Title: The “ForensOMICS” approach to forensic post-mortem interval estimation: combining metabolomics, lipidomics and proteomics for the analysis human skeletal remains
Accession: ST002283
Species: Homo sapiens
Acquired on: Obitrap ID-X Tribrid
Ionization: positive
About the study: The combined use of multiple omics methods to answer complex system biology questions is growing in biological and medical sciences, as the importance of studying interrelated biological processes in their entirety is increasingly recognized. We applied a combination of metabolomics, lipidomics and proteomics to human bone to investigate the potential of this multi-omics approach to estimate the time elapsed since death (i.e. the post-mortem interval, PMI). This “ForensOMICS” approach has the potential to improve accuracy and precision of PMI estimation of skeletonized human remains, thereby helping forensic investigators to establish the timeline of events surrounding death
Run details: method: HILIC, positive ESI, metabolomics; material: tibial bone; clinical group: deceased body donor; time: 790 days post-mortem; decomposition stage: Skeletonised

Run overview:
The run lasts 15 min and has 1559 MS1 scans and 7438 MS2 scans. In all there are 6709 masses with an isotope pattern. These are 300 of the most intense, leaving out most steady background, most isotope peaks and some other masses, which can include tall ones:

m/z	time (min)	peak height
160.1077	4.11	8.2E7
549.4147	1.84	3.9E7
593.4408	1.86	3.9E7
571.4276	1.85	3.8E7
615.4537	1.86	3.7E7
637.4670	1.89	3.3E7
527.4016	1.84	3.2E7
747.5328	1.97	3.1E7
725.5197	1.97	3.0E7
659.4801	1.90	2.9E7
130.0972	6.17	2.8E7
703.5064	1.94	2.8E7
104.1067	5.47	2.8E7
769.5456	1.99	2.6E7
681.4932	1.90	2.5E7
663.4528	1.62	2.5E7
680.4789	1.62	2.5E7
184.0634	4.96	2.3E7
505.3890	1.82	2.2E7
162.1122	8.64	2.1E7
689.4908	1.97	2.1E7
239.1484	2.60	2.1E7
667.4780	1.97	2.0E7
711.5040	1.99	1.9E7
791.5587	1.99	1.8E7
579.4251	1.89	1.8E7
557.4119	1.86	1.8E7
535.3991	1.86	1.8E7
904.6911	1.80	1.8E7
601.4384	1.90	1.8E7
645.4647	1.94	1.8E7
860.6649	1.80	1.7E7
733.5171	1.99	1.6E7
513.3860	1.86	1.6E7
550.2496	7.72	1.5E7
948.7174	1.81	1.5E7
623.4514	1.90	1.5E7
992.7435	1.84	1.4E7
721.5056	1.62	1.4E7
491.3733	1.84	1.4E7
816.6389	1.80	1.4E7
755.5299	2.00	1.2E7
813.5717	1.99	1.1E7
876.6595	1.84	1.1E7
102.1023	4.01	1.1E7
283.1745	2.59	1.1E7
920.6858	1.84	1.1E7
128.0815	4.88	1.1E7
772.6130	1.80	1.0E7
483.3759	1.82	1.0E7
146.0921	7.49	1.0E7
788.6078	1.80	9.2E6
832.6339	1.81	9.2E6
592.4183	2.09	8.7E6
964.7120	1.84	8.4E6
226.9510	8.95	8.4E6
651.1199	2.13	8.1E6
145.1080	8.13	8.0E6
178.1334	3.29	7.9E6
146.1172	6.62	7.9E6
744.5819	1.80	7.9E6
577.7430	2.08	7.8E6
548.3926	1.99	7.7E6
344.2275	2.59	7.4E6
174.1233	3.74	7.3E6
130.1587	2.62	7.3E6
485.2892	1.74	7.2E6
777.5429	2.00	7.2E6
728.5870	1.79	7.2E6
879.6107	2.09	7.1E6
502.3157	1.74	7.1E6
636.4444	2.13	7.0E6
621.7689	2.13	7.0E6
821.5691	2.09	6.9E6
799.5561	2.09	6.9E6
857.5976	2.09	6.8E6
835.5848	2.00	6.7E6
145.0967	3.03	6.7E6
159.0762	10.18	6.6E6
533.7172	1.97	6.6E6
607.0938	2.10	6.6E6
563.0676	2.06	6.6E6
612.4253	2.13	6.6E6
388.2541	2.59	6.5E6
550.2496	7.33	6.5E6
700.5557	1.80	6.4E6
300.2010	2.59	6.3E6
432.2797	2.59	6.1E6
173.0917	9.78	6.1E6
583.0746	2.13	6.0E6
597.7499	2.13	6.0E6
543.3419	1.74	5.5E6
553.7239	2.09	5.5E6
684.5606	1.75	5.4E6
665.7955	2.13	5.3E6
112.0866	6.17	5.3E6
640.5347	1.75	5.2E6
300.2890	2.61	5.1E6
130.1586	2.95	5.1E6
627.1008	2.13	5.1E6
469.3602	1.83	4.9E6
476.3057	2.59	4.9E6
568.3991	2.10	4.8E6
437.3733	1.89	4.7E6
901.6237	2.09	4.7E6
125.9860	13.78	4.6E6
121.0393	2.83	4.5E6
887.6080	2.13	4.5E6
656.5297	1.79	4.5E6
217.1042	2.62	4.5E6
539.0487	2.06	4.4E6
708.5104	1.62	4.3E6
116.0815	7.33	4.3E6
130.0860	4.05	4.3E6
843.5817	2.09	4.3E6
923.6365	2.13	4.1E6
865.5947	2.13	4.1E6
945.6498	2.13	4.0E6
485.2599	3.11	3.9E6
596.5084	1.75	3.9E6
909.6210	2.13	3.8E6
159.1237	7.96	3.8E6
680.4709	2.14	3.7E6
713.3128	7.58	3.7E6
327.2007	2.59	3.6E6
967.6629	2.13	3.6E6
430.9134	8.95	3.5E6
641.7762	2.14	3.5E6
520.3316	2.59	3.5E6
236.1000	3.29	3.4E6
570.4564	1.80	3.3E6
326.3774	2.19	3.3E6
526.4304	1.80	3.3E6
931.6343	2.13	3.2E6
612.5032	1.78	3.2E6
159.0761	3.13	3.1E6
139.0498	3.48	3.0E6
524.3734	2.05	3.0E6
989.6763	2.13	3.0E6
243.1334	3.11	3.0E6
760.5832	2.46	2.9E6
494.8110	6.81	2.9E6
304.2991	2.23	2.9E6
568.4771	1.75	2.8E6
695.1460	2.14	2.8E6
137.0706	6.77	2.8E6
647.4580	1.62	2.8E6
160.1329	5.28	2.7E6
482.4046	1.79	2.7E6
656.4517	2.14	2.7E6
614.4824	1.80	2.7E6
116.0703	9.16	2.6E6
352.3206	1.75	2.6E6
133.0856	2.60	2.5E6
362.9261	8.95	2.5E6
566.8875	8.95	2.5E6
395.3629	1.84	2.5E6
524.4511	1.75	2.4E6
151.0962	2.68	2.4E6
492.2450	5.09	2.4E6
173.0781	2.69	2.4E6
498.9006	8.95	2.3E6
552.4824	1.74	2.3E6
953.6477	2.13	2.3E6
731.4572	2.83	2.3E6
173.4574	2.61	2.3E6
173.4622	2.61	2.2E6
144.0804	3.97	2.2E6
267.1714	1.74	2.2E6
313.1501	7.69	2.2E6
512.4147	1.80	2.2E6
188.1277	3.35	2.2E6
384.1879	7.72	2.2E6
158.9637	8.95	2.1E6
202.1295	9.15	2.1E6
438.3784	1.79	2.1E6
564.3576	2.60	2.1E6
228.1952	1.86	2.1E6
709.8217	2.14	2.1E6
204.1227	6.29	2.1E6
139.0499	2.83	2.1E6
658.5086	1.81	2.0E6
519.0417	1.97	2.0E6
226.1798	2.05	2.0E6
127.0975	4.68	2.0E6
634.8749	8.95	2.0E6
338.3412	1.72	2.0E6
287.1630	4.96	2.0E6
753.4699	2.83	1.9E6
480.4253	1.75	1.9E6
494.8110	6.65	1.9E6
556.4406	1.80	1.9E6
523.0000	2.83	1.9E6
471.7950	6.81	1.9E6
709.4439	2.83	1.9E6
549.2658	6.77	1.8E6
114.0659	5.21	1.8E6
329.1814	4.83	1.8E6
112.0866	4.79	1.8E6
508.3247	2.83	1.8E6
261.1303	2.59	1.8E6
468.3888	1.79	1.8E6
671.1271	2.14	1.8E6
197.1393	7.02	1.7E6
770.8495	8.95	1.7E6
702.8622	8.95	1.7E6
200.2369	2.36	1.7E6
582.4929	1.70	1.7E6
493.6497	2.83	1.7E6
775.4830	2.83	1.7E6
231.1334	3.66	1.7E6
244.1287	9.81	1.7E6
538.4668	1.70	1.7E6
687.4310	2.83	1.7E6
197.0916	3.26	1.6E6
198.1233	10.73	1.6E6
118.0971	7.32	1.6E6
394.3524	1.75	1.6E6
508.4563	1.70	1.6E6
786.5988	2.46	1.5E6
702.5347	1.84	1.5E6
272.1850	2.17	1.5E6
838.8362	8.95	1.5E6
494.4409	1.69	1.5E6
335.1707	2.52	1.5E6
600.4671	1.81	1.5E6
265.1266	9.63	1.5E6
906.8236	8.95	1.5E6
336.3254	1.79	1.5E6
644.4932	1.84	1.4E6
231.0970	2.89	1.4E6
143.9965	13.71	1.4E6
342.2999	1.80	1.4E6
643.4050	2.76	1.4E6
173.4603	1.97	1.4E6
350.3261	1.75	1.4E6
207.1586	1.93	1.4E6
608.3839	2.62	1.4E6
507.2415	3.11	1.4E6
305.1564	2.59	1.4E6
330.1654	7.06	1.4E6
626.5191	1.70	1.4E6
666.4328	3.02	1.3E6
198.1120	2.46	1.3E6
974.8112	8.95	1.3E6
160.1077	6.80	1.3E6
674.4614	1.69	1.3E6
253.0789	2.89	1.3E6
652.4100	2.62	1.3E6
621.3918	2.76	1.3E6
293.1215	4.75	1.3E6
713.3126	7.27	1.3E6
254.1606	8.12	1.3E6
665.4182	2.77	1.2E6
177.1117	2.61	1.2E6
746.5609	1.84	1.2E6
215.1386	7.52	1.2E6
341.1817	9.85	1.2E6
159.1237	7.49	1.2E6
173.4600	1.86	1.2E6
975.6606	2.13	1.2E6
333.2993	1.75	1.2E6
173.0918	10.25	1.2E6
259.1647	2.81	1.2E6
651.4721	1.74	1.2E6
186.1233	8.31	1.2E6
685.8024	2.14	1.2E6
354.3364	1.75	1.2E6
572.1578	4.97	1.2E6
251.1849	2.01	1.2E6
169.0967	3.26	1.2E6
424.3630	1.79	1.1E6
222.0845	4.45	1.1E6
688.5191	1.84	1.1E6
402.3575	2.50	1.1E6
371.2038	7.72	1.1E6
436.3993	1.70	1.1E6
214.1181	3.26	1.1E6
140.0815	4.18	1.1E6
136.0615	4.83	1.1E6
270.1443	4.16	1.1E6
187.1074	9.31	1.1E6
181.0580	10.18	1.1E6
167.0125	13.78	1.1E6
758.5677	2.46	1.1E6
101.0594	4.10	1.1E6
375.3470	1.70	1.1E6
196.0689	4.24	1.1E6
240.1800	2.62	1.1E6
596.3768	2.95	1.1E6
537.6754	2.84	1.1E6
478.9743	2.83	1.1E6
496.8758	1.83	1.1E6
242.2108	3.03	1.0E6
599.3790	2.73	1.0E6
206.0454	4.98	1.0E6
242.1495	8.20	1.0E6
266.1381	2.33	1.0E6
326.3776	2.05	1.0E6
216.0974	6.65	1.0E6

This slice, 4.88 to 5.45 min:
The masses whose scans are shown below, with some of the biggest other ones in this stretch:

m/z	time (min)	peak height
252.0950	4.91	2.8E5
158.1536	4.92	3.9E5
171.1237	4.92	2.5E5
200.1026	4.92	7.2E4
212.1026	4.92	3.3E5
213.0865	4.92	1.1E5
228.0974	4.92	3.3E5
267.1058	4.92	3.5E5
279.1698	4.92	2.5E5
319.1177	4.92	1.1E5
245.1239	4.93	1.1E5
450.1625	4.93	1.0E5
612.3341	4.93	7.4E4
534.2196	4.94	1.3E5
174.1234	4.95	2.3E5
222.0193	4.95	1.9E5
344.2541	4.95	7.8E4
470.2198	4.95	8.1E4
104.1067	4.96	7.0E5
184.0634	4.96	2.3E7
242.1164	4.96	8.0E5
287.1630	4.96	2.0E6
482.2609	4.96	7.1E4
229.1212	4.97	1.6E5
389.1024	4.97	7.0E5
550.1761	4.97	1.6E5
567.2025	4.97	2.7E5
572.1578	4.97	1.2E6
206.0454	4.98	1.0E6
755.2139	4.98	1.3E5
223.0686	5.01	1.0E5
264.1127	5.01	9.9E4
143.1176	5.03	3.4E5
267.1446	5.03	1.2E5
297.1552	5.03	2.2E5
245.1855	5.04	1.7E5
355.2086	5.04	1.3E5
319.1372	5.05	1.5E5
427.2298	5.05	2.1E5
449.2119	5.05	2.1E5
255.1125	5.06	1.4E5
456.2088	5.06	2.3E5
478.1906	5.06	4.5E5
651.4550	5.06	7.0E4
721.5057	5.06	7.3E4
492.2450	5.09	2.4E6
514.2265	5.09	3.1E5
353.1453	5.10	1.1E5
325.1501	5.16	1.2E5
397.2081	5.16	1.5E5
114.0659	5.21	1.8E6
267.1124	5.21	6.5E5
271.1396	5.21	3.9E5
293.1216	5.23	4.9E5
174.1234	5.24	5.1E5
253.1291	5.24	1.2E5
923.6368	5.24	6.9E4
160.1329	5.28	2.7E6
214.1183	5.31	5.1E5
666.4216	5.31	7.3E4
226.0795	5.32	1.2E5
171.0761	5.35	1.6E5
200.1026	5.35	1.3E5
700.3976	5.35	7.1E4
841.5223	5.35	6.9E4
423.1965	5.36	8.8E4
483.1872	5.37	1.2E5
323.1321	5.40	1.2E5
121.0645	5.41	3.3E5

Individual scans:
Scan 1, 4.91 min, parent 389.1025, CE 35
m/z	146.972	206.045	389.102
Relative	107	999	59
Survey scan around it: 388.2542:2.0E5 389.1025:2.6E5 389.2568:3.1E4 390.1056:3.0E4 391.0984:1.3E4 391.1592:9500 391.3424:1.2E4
Tentatively choline sulfate, C[N+](C)(C)CCOS(=O)(=O)[O-] (C5H13NO4S, [2M+Na]+). Likely class: Organic sulfuric acids and derivatives. This ion alone may not settle the call.
Annotated peaks:
  m/z 206.045 C5H13NNaO4S+
  m/z 389.102 precursor

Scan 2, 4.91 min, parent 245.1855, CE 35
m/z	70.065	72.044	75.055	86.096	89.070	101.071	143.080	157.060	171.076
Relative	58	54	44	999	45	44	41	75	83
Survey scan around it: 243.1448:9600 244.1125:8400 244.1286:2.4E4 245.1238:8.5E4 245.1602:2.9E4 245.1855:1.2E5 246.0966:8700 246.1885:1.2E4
Best ion formula, uncertain: C12H25N2O3+. Likely class: Carboxylic acids and derivatives.
Annotated peaks:
  m/z 70.065 C4H8N+
  m/z 72.044 C3H6NO+
  m/z 75.055 C2H7N2O+
  m/z 86.096 C5H12N+
  m/z 89.070 C3H9N2O+
  m/z 101.071 C4H9N2O+
  m/z 143.080 C6H11N2O2+

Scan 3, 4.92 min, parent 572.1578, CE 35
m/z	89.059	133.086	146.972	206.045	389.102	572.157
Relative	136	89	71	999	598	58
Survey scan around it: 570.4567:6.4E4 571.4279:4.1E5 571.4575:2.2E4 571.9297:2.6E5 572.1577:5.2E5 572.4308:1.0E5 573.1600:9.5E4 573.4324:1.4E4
No annotation.

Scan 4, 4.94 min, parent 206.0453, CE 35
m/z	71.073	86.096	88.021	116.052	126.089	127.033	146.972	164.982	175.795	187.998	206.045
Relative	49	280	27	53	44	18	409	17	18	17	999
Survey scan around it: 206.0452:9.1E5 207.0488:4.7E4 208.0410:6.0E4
Appears at about the same time as scan 1, and together they fit one molecule, C5H13NO4S, as [2M+Na]+ there and [M+Na]+ here. [M+Na]+ of C5H13NO4S, probably choline sulfate, C[N+](C)(C)CCOS(=O)(=O)[O-]. Likely class: Organic sulfuric acids and derivatives.
Possible structures for C5H13NO4S [M+Na]+ (probability):
  choline sulfate, C[N+](C)(C)CCOS(=O)(=O)[O-] 0.79
  not listed 0.21
Annotated peaks:
  m/z 86.096 C5H12N+
  m/z 88.021 C3H6NS+
  m/z 126.089 C5H13NNaO+ from *OCC[N+](C)(C)C
  m/z 146.972 C2H4NaO4S+ loss of C3H9N
  m/z 206.045 precursor

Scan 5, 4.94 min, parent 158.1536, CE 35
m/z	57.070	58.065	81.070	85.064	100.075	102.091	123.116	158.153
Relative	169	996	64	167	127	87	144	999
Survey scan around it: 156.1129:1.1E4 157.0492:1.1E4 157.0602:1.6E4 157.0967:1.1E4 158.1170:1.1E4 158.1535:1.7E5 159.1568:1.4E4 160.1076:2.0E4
[M+H]+ of C9H19NO, probably 2,2,6,6-Tetramethyl-4-piperidinol, CC1(C)CC(O)CC(C)(C)N1.
Possible structures for C9H19NO [M+H]+ (probability):
  2,2,6,6-Tetramethyl-4-piperidinol, CC1(C)CC(O)CC(C)(C)N1 0.75
  not listed 0.25
Annotated peaks:
  m/z 57.070 C4H9+
  m/z 58.065 C3H8N+
  m/z 81.070 C6H9+
  m/z 85.064 C5H9O+ loss of C4H11N
  m/z 100.075 C5H10NO+ loss of C4H10
  m/z 102.091 C5H12NO+ loss of C4H8
  m/z 123.116 C9H15+ loss of H2O + NH3
  m/z 158.153 precursor

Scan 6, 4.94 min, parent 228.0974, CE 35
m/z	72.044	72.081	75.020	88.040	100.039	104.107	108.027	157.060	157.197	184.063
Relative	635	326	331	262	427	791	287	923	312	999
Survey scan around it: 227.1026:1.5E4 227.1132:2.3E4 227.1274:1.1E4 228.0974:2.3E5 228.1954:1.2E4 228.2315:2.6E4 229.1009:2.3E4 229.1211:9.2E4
Composition C9H14N3O4+; not identified further. A better scan would help confirm this.

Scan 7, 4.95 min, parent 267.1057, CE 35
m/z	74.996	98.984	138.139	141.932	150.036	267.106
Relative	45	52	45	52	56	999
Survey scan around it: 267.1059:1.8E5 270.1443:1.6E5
Composition C9H16N4NaO4+; not identified further. This ion alone may not settle the call.

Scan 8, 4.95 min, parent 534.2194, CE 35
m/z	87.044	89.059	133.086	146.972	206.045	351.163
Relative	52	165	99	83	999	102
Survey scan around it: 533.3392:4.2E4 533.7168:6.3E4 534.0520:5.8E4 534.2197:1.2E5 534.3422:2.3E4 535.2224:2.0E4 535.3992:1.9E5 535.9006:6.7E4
Unassigned. The spectrum may be mixed.

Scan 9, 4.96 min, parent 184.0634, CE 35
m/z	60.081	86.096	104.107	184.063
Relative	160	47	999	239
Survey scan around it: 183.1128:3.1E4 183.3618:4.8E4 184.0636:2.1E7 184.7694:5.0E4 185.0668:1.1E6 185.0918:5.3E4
Comes out with scan 4, and the two masses fit one molecule, C5H13NO4S, as [M+Na]+ there and [M+H]+ here. So this ion is probably C5H14NO4S+.
Annotated peaks:
  m/z 60.081 C3H10N+
  m/z 86.096 C5H12N+ loss of H2O4S
  m/z 104.107 C5H14NO+ loss of SO3
  m/z 184.063 precursor

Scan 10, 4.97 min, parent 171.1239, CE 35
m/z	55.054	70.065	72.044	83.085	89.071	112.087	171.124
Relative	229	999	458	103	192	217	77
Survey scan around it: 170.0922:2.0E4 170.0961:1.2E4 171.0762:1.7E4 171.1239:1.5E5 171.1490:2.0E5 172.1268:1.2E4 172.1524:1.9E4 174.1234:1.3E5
Likely formula C7H14N4O ([M+H]+, ion C7H15N4O+). The spectrum may be mixed.
Possible structures for C7H14N4O [M+H]+ (probability):
  CC(=O)NC1CCCN1C(=N)N (in silico) 0.14
  CC(=O)NCCC1CN=C(N)N1 0.06
  CNC(=O)C1CCCN1C(=N)N (in silico) 0.03
  N=C(N)N1CCCC1CC(N)=O (in silico) 0.03
  not listed 0.74
Annotated peaks:
  m/z 55.054 C4H7+
  m/z 70.065 C4H8N+
  m/z 72.044 C3H6NO+ loss of C4H9N3
  m/z 89.071 C3H9N2O+ loss of C4H6N2
  m/z 112.087 C5H10N3+ loss of C2H5NO
  m/z 171.124 precursor

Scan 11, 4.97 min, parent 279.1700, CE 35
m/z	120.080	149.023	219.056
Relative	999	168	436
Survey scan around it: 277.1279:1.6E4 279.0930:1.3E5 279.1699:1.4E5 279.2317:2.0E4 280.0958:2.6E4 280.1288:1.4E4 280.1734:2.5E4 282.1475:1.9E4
Best ion formula, uncertain: C15H23N2O3+. The spectrum may be mixed.
Annotated peaks:
  m/z 120.080 C8H10N+
  m/z 149.023 C8H5O3+

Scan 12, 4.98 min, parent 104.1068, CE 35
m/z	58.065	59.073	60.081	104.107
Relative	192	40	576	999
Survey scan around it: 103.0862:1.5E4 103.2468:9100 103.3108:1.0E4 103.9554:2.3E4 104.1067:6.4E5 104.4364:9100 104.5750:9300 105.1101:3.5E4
Composition C5H14NO+; not identified further. Likely class: Organonitrogen compounds. May be an in-source fragment.
Annotated peaks:
  m/z 58.065 C3H8N+ loss of C2H6O
  m/z 60.081 C3H10N+ loss of C2H4O
  m/z 104.107 precursor

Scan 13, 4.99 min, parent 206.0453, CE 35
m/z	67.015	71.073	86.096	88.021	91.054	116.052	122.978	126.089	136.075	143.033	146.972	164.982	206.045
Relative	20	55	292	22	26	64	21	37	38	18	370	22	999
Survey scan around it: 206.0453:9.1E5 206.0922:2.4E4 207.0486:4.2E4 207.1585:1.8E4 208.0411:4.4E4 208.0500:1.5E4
Elutes with scan 1, and together they fit one molecule, C5H13NO4S, as [2M+Na]+ there and [M+Na]+ here. [M+Na]+ of C5H13NO4S, probably choline sulfate, C[N+](C)(C)CCOS(=O)(=O)[O-]. Likely class: Organic sulfuric acids and derivatives.
Possible structures for C5H13NO4S [M+Na]+ (probability):
  choline sulfate, C[N+](C)(C)CCOS(=O)(=O)[O-] 0.78
  not listed 0.22
Annotated peaks:
  m/z 67.015 C2H4NaO+
  m/z 86.096 C5H12N+
  m/z 88.021 C3H6NS+
  m/z 126.089 C5H13NNaO+ from *OCC[N+](C)(C)C
  m/z 146.972 C2H4NaO4S+ loss of C3H9N
  m/z 206.045 precursor

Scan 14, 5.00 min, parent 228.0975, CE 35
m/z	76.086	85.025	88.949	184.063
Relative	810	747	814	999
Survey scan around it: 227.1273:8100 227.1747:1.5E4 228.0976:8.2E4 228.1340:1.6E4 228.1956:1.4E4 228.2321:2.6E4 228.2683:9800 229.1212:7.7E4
Best ion formula, uncertain: C9H14N3O4+.

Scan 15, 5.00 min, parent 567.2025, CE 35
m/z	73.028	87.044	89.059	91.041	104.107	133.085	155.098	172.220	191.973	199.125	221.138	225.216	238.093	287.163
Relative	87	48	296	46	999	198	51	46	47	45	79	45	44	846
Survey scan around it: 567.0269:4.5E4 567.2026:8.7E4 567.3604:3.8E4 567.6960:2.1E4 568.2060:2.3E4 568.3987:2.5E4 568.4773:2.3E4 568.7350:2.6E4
No confident match or formula. The spectrum may be mixed.

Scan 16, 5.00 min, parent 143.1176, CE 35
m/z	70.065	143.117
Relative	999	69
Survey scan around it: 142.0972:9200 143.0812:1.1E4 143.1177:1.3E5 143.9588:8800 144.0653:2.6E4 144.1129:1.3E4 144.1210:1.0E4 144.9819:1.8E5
Composition C7H15N2O+; not identified further.
Annotated peaks:
  m/z 70.065 C4H8N+ loss of C3H7NO
  m/z 143.117 precursor

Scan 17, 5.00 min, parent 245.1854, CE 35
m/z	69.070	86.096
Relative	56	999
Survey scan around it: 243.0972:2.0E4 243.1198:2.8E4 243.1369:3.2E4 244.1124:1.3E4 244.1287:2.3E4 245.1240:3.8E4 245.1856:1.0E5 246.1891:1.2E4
Likely formula C12H24N2O3 ([M+H]+, ion C12H25N2O3+). Likely class: Carboxylic acids and derivatives.
Possible structures for C12H24N2O3 [M+H]+ (probability):
  H-Leu-Ile-OH, CCC(C)C(NC(=O)C(N)CC(C)C)C(=O)O 0.19
  Leucylleucine, CC(C)CC(N)C(=O)NC(CC(C)C)C(=O)O 0.06
  H-Ile-Leu-OH, CCC(C)C(N)C(=O)NC(CC(C)C)C(=O)O 0.05
  2-(2-aminohexanoylamino)-3-methylpentanoic acid, CCCCC(N)C(=O)NC(C(=O)O)C(C)CC (in silico) 0.03
  not listed 0.67
Annotated peaks:
  m/z 69.070 C5H9+
  m/z 86.096 C5H12N+

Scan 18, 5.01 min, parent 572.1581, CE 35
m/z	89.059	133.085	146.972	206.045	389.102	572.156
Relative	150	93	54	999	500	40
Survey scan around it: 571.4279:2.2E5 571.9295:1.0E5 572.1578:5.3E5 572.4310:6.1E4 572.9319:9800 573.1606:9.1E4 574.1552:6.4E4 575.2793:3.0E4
Not annotated.

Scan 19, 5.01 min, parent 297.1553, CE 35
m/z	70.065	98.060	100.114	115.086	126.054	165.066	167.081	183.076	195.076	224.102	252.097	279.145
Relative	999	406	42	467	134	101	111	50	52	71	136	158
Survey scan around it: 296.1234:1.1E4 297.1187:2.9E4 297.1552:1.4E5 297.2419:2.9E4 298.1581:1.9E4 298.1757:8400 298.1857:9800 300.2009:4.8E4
Likely formula C13H20N4O4 ([M+H]+, ion C13H21N4O4+).
Possible structures for C13H20N4O4 [M+H]+ (probability):
  NC(=O)C1CCCN1C(=O)CNC(=O)C1CCCN1C=O (in silico) 0.13
  CC(NC(=O)C1CCC(=O)N1)C(=O)N1CCCC1C(N)=O 0.04
  not listed 0.83
Annotated peaks:
  m/z 70.065 C4H8N+
  m/z 98.060 C5H8NO+
  m/z 115.086 C5H11N2O+
  m/z 126.054 C6H8NO2+
  m/z 165.066 C8H9N2O2+
  m/z 167.081 C8H11N2O2+
  m/z 183.076 C8H11N2O3+
  m/z 195.076 C9H11N2O3+
  m/z 224.102 C10H14N3O3+ loss of C3H7NO
  m/z 252.097 C11H14N3O4+ loss of C2H7N
  m/z 279.145 C13H19N4O3+ loss of H2O

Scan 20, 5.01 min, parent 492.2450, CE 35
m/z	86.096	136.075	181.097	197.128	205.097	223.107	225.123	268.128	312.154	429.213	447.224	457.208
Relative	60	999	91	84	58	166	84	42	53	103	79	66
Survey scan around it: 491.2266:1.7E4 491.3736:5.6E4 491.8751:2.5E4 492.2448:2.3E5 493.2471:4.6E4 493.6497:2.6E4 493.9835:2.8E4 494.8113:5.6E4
Likely formula C23H33N5O7 ([M+H]+, ion C23H34N5O7+). Likely class: Polypeptides.
Possible structures for C23H33N5O7 [M+H]+ (probability):
  CC(C)CC(NC(=O)C1CCC(=O)N1)C(=O)NC(CO)C(=O)NC(Cc1ccc(O)cc1)C(N)=O (in silico) 0.14
  not listed 0.86
Annotated peaks:
  m/z 86.096 C5H12N+
  m/z 136.075 C8H10NO+
  m/z 181.097 C9H13N2O2+
  m/z 197.128 C10H17N2O2+
  m/z 205.097 C11H13N2O2+
  m/z 223.107 C11H15N2O3+
  m/z 225.123 C11H17N2O3+
  m/z 268.128 C12H18N3O4+
  m/z 312.154 C14H22N3O5+
  m/z 457.208 C23H29N4O6+ loss of H2O + NH3

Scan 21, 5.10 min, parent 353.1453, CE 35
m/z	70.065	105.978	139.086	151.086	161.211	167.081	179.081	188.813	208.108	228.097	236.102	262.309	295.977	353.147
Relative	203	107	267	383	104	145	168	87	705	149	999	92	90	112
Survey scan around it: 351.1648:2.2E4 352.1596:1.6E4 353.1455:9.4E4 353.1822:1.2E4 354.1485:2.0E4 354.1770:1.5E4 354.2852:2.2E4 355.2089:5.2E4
Ranked ion formulas (unconfirmed): C15H21N4O6+, score 0.60. Top candidate: [M+H]+ of C15H20N4O6. If C15H21N4O6+: peaks explained: 236.102 C11H14N3O3+, 228.097 C9H14N3O4+, 208.108 C10H14N3O2+, 179.081 C9H11N2O2+, 167.081 C8H11N2O2+, 151.086 C8H11N2O+, 139.086 C7H11N2O+, 70.065 C4H8N+.

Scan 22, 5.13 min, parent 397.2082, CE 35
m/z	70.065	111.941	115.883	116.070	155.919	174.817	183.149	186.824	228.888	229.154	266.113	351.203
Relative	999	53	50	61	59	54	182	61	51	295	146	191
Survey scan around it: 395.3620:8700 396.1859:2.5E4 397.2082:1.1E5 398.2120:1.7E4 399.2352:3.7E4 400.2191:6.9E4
Likely formula C18H28N4O6 ([M+H]+, ion C18H29N4O6+). Likely class: Polypeptides.
Possible structures for C18H28N4O6 [M+H]+ (probability):
  CCC(C)C(NC(=O)C1CCCN1C(=O)CNC(=O)C1CCC(=O)N1)C(=O)O (in silico) 0.11
  CC(C)CC(NC(=O)C1CCCN1C(=O)CNC(=O)C1CCC(=O)N1)C(=O)O (in silico) 0.03
  not listed 0.86
Annotated peaks:
  m/z 70.065 C4H8N+
  m/z 116.070 C5H10NO2+
  m/z 183.149 C10H19N2O+
  m/z 229.154 C11H21N2O3+
  m/z 266.113 C12H16N3O4+

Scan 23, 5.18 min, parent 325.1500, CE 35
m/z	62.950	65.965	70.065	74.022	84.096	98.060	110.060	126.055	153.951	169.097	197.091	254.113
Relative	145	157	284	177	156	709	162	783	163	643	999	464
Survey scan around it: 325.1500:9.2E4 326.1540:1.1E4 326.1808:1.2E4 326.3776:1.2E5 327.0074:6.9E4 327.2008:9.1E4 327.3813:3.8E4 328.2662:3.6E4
Composition C14H21N4O5+; not identified further.
Annotated peaks:
  m/z 70.065 C4H8N+
  m/z 98.060 C5H8NO+
  m/z 110.060 C6H8NO+
  m/z 126.055 C6H8NO2+
  m/z 169.097 C8H13N2O2+
  m/z 197.091 C9H13N2O3+
  m/z 254.113 C11H16N3O4+ loss of C3H5NO

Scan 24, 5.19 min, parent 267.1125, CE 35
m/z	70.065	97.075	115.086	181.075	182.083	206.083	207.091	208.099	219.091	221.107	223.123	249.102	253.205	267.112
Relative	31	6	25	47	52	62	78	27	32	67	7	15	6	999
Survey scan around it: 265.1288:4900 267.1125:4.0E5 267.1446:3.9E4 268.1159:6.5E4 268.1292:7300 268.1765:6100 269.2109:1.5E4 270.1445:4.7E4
Likely formula C16H14N2O2 ([M+H]+, ion C16H15N2O2+).
Annotated peaks:
  m/z 70.065 C4H8N+
  m/z 97.075 C5H9N2+
  m/z 181.075 C12H9N2+ loss of C4H6O2
  m/z 182.083 C12H10N2+•
  m/z 206.083 C14H10N2+•
  m/z 207.091 C14H11N2+ loss of C2H4O2
  m/z 208.099 C14H12N2+•
  m/z 219.091 C15H11N2+ loss of CH4O2
  m/z 221.107 C15H13N2+ loss of CH2O2
  m/z 223.123 C15H15N2+ loss of CO2
  m/z 249.102 C16H13N2O+ loss of H2O
  m/z 267.112 precursor

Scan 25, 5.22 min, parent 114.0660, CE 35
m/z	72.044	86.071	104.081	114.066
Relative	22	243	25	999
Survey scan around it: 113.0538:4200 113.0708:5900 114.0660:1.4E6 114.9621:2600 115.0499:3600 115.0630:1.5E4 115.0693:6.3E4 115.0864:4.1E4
Likely formula C4H7N3O ([M+H]+, ion C4H8N3O+).
Possible structures for C4H7N3O [M+H]+ (probability):
  Creatinine, Cn1cc(O)nc1N 0.12
  not listed 0.88
Annotated peaks:
  m/z 72.044 C3H6NO+ loss of CH2N2
  m/z 86.071 C3H8N3+ loss of CO
  m/z 114.066 precursor

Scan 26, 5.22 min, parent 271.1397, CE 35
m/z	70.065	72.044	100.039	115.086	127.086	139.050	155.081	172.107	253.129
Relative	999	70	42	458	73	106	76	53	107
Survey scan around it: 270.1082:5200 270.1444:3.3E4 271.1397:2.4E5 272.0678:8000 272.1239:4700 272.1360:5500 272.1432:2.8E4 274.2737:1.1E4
Likely formula C11H18N4O4 ([M+H]+, ion C11H19N4O4+).
Possible structures for C11H18N4O4 [M+H]+ (probability):
  CC(=O)NCC(=O)NCC(=O)N1CCCC1C(N)=O (in silico) 0.19
  not listed 0.81
Annotated peaks:
  m/z 70.065 C4H8N+
  m/z 72.044 C3H6NO+
  m/z 100.039 C4H6NO2+
  m/z 115.086 C5H11N2O+
  m/z 127.086 C6H11N2O+
  m/z 139.050 C6H7N2O2+
  m/z 155.081 C7H11N2O2+
  m/z 172.107 C7H14N3O2+ loss of C4H5NO2
  m/z 253.129 C11H17N4O3+ loss of H2O

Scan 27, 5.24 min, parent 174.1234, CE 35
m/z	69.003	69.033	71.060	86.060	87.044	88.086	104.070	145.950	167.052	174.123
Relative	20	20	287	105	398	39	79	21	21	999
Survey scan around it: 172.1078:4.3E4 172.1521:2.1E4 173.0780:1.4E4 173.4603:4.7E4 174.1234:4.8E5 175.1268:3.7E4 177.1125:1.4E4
Likely formula C7H15N3O2 ([M+H]+, ion C7H16N3O2+).
Possible structures for C7H15N3O2 [M+H]+ (probability):
  4-[[amino(dimethylamino)methylidene]amino]butanoic acid, CN(C)C(N)=NCCCC(=O)O 0.13
  not listed 0.87
Annotated peaks:
  m/z 69.033 C4H5O+
  m/z 71.060 C3H7N2+
  m/z 86.060 C4H8NO+ loss of C3H8N2O
  m/z 87.044 C4H7O2+ loss of C3H9N3
  m/z 88.086 C3H10N3+ loss of C4H6O2
  m/z 104.070 C4H10NO2+ loss of C3H6N2
  m/z 174.123 precursor

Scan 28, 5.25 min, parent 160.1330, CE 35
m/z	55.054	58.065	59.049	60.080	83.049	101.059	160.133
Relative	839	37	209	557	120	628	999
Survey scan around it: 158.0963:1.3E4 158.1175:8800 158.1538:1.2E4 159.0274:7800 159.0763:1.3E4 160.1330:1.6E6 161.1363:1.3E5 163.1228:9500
Composition C8H18NO2+; not identified further.
Annotated peaks:
  m/z 55.054 C4H7+
  m/z 58.065 C3H8N+
  m/z 59.049 C3H7O+
  m/z 60.080 C3H10N+
  m/z 83.049 C5H7O+
  m/z 101.059 C5H9O2+ loss of C3H9N
  m/z 160.133 precursor

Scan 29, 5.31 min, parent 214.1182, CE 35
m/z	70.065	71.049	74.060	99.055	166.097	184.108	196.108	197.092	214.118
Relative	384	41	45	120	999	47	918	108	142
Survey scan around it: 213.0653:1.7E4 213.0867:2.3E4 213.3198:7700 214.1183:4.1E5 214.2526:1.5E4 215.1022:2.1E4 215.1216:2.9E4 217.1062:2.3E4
Likely formula C9H15N3O3 ([M+H]+, ion C9H16N3O3+).
Annotated peaks:
  m/z 70.065 C4H8N+
  m/z 71.049 C4H7O+
  m/z 74.060 C3H8NO+
  m/z 99.055 C4H7N2O+
  m/z 166.097 C8H12N3O+ loss of CH4O2
  m/z 184.108 C8H14N3O2+ loss of CH2O
  m/z 196.108 C9H14N3O2+ loss of H2O
  m/z 197.092 C9H13N2O3+ loss of NH3
  m/z 214.118 precursor

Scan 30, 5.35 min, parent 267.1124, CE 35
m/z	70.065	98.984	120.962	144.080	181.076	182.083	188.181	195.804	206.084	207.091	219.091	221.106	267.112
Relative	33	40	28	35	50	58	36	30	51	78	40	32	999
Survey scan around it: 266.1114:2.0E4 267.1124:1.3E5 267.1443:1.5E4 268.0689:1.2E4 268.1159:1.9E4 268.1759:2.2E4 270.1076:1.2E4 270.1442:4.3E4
Likely formula C16H14N2O2 ([M+H]+, ion C16H15N2O2+).
Annotated peaks:
  m/z 70.065 C4H8N+
  m/z 144.080 C10H10N+
  m/z 181.076 C12H9N2+ loss of C4H6O2
  m/z 182.083 C12H10N2+•
  m/z 206.084 C14H10N2+•
  m/z 207.091 C14H11N2+ loss of C2H4O2
  m/z 219.091 C15H11N2+ loss of CH4O2
  m/z 221.106 C15H13N2+ loss of CH2O2
  m/z 267.112 precursor

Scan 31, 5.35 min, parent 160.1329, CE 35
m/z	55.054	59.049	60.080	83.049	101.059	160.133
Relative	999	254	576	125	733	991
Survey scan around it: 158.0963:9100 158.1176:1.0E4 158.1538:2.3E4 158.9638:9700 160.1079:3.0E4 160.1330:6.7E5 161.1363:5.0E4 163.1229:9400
Composition C8H18NO2+; not identified further.
Annotated peaks:
  m/z 55.054 C4H7+
  m/z 59.049 C3H7O+
  m/z 60.080 C3H10N+
  m/z 83.049 C5H7O+
  m/z 101.059 C5H9O2+ loss of C3H9N
  m/z 160.133 precursor

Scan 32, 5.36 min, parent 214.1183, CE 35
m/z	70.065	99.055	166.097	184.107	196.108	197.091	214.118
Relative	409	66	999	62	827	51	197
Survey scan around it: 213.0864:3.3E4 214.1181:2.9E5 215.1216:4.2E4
Likely formula C9H15N3O3 ([M+H]+, ion C9H16N3O3+).
Annotated peaks:
  m/z 70.065 C4H8N+
  m/z 99.055 C4H7N2O+
  m/z 166.097 C8H12N3O+ loss of CH4O2
  m/z 184.107 C8H14N3O2+ loss of CH2O
  m/z 196.108 C9H14N3O2+ loss of H2O
  m/z 197.091 C9H13N2O3+ loss of NH3
  m/z 214.118 precursor

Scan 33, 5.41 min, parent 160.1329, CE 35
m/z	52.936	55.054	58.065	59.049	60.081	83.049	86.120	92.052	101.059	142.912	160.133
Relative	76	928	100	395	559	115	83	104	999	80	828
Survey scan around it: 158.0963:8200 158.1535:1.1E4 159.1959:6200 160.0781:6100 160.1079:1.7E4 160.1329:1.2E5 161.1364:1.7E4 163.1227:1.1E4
Composition C8H18NO2+; not identified further.
Annotated peaks:
  m/z 55.054 C4H7+
  m/z 58.065 C3H8N+
  m/z 59.049 C3H7O+
  m/z 60.081 C3H10N+
  m/z 83.049 C5H7O+
  m/z 101.059 C5H9O2+ loss of C3H9N
  m/z 160.133 precursor

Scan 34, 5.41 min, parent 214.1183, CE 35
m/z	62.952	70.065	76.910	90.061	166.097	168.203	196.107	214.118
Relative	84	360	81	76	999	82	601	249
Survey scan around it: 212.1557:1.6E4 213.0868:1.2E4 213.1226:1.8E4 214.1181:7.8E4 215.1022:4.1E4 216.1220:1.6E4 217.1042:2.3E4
Likely formula C9H15N3O3 ([M+H]+, ion C9H16N3O3+).
Annotated peaks:
  m/z 70.065 C4H8N+
  m/z 166.097 C8H12N3O+ loss of CH4O2
  m/z 196.107 C9H14N3O2+ loss of H2O
  m/z 214.118 precursor

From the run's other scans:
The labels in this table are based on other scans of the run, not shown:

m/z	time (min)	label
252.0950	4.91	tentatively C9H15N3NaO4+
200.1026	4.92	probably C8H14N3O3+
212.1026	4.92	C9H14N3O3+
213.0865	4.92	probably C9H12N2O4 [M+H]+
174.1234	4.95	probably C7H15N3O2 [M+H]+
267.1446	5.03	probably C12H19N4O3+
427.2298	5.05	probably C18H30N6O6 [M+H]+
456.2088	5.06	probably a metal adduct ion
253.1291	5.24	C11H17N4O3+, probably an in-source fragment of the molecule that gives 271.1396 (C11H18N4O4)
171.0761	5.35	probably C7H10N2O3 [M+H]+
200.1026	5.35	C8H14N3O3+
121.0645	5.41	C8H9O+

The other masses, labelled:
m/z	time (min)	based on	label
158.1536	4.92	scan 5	likely 2,2,6,6-Tetramethyl-4-piperidinol, C9H19NO [M+H]+, usually a lab contaminant
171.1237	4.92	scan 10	probably C7H14N4O [M+H]+ (the spectrum may be mixed)
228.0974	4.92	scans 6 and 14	probably C9H14N3O4+
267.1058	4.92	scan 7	probably C9H16N4NaO4+
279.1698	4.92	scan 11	tentatively C15H23N2O3+ (the spectrum may be mixed)
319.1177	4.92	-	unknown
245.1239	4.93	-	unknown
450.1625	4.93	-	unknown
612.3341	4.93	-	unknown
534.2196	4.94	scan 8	unknown
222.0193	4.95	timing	probably [M+K]+ of the molecule that gives 206.0454 (likely choline sulfate)
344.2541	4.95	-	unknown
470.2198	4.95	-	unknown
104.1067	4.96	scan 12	C5H14NO+
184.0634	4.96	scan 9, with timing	probably [M+H]+ of the molecule that gives 206.0454 (likely choline sulfate)
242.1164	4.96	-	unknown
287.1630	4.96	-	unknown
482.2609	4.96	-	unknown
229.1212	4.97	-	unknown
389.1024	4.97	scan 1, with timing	probably [2M+Na]+ of the molecule that gives 206.0454 (likely choline sulfate)
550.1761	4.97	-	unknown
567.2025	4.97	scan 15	unknown
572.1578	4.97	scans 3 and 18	unknown
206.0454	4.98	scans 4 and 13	likely choline sulfate, C5H13NO4S [M+Na]+
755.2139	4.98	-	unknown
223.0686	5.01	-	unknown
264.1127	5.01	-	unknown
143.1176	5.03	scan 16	C7H15N2O+
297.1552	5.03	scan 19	probably C13H20N4O4 [M+H]+
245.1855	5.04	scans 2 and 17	probably C12H24N2O3 [M+H]+
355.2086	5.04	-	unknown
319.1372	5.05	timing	probably [M+Na]+ of the molecule that gives 297.1552 (C13H20N4O4)
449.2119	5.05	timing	probably [M+Na]+ of the molecule that gives 427.2298 (C18H30N6O6)
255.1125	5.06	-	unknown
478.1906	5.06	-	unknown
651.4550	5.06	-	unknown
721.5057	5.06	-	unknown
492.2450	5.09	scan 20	probably C23H33N5O7 [M+H]+
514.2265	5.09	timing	probably [M+Na]+ of the molecule that gives 492.2450 (C23H33N5O7)
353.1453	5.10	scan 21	unknown
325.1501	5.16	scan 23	C14H21N4O5+
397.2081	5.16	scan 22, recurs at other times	probably C18H28N4O6 [M+H]+ (perhaps background, or a peak's tail)
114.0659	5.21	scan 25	probably C4H7N3O [M+H]+
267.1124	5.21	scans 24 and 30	probably C16H14N2O2 [M+H]+
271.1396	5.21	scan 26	probably C11H18N4O4 [M+H]+
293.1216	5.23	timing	probably [M+Na]+ of the molecule that gives 271.1396 (C11H18N4O4)
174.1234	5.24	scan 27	probably C7H15N3O2 [M+H]+
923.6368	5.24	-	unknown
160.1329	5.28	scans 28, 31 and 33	C8H18NO2+
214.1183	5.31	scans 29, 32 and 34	probably C9H15N3O3 [M+H]+
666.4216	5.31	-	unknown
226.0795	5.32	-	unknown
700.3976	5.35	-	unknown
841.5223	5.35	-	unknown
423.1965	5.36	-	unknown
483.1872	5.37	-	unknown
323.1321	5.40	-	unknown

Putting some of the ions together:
- At 4.98 min, 4 masses probably come from one molecule, likely choline sulfate (C5H13NO4S): 206.0454 [M+Na]+, 184.0634 [M+H]+, 222.0193 [M+K]+ and 389.1024 [2M+Na]+.
- At 5.03 min, 2 masses probably come from one molecule, C13H20N4O4: 297.1552 [M+H]+ and 319.1372 [M+Na]+.
- At 5.05 min, 2 masses probably come from one molecule, C18H30N6O6: 427.2298 [M+H]+ and 449.2119 [M+Na]+.
- At 5.09 min, 2 masses probably come from one molecule, C23H33N5O7: 492.2450 [M+H]+ and 514.2265 [M+Na]+.
- At 5.21 min, 3 masses probably come from one molecule, C11H18N4O4: 271.1396 [M+H]+, 293.1216 [M+Na]+ and 253.1291 fragment.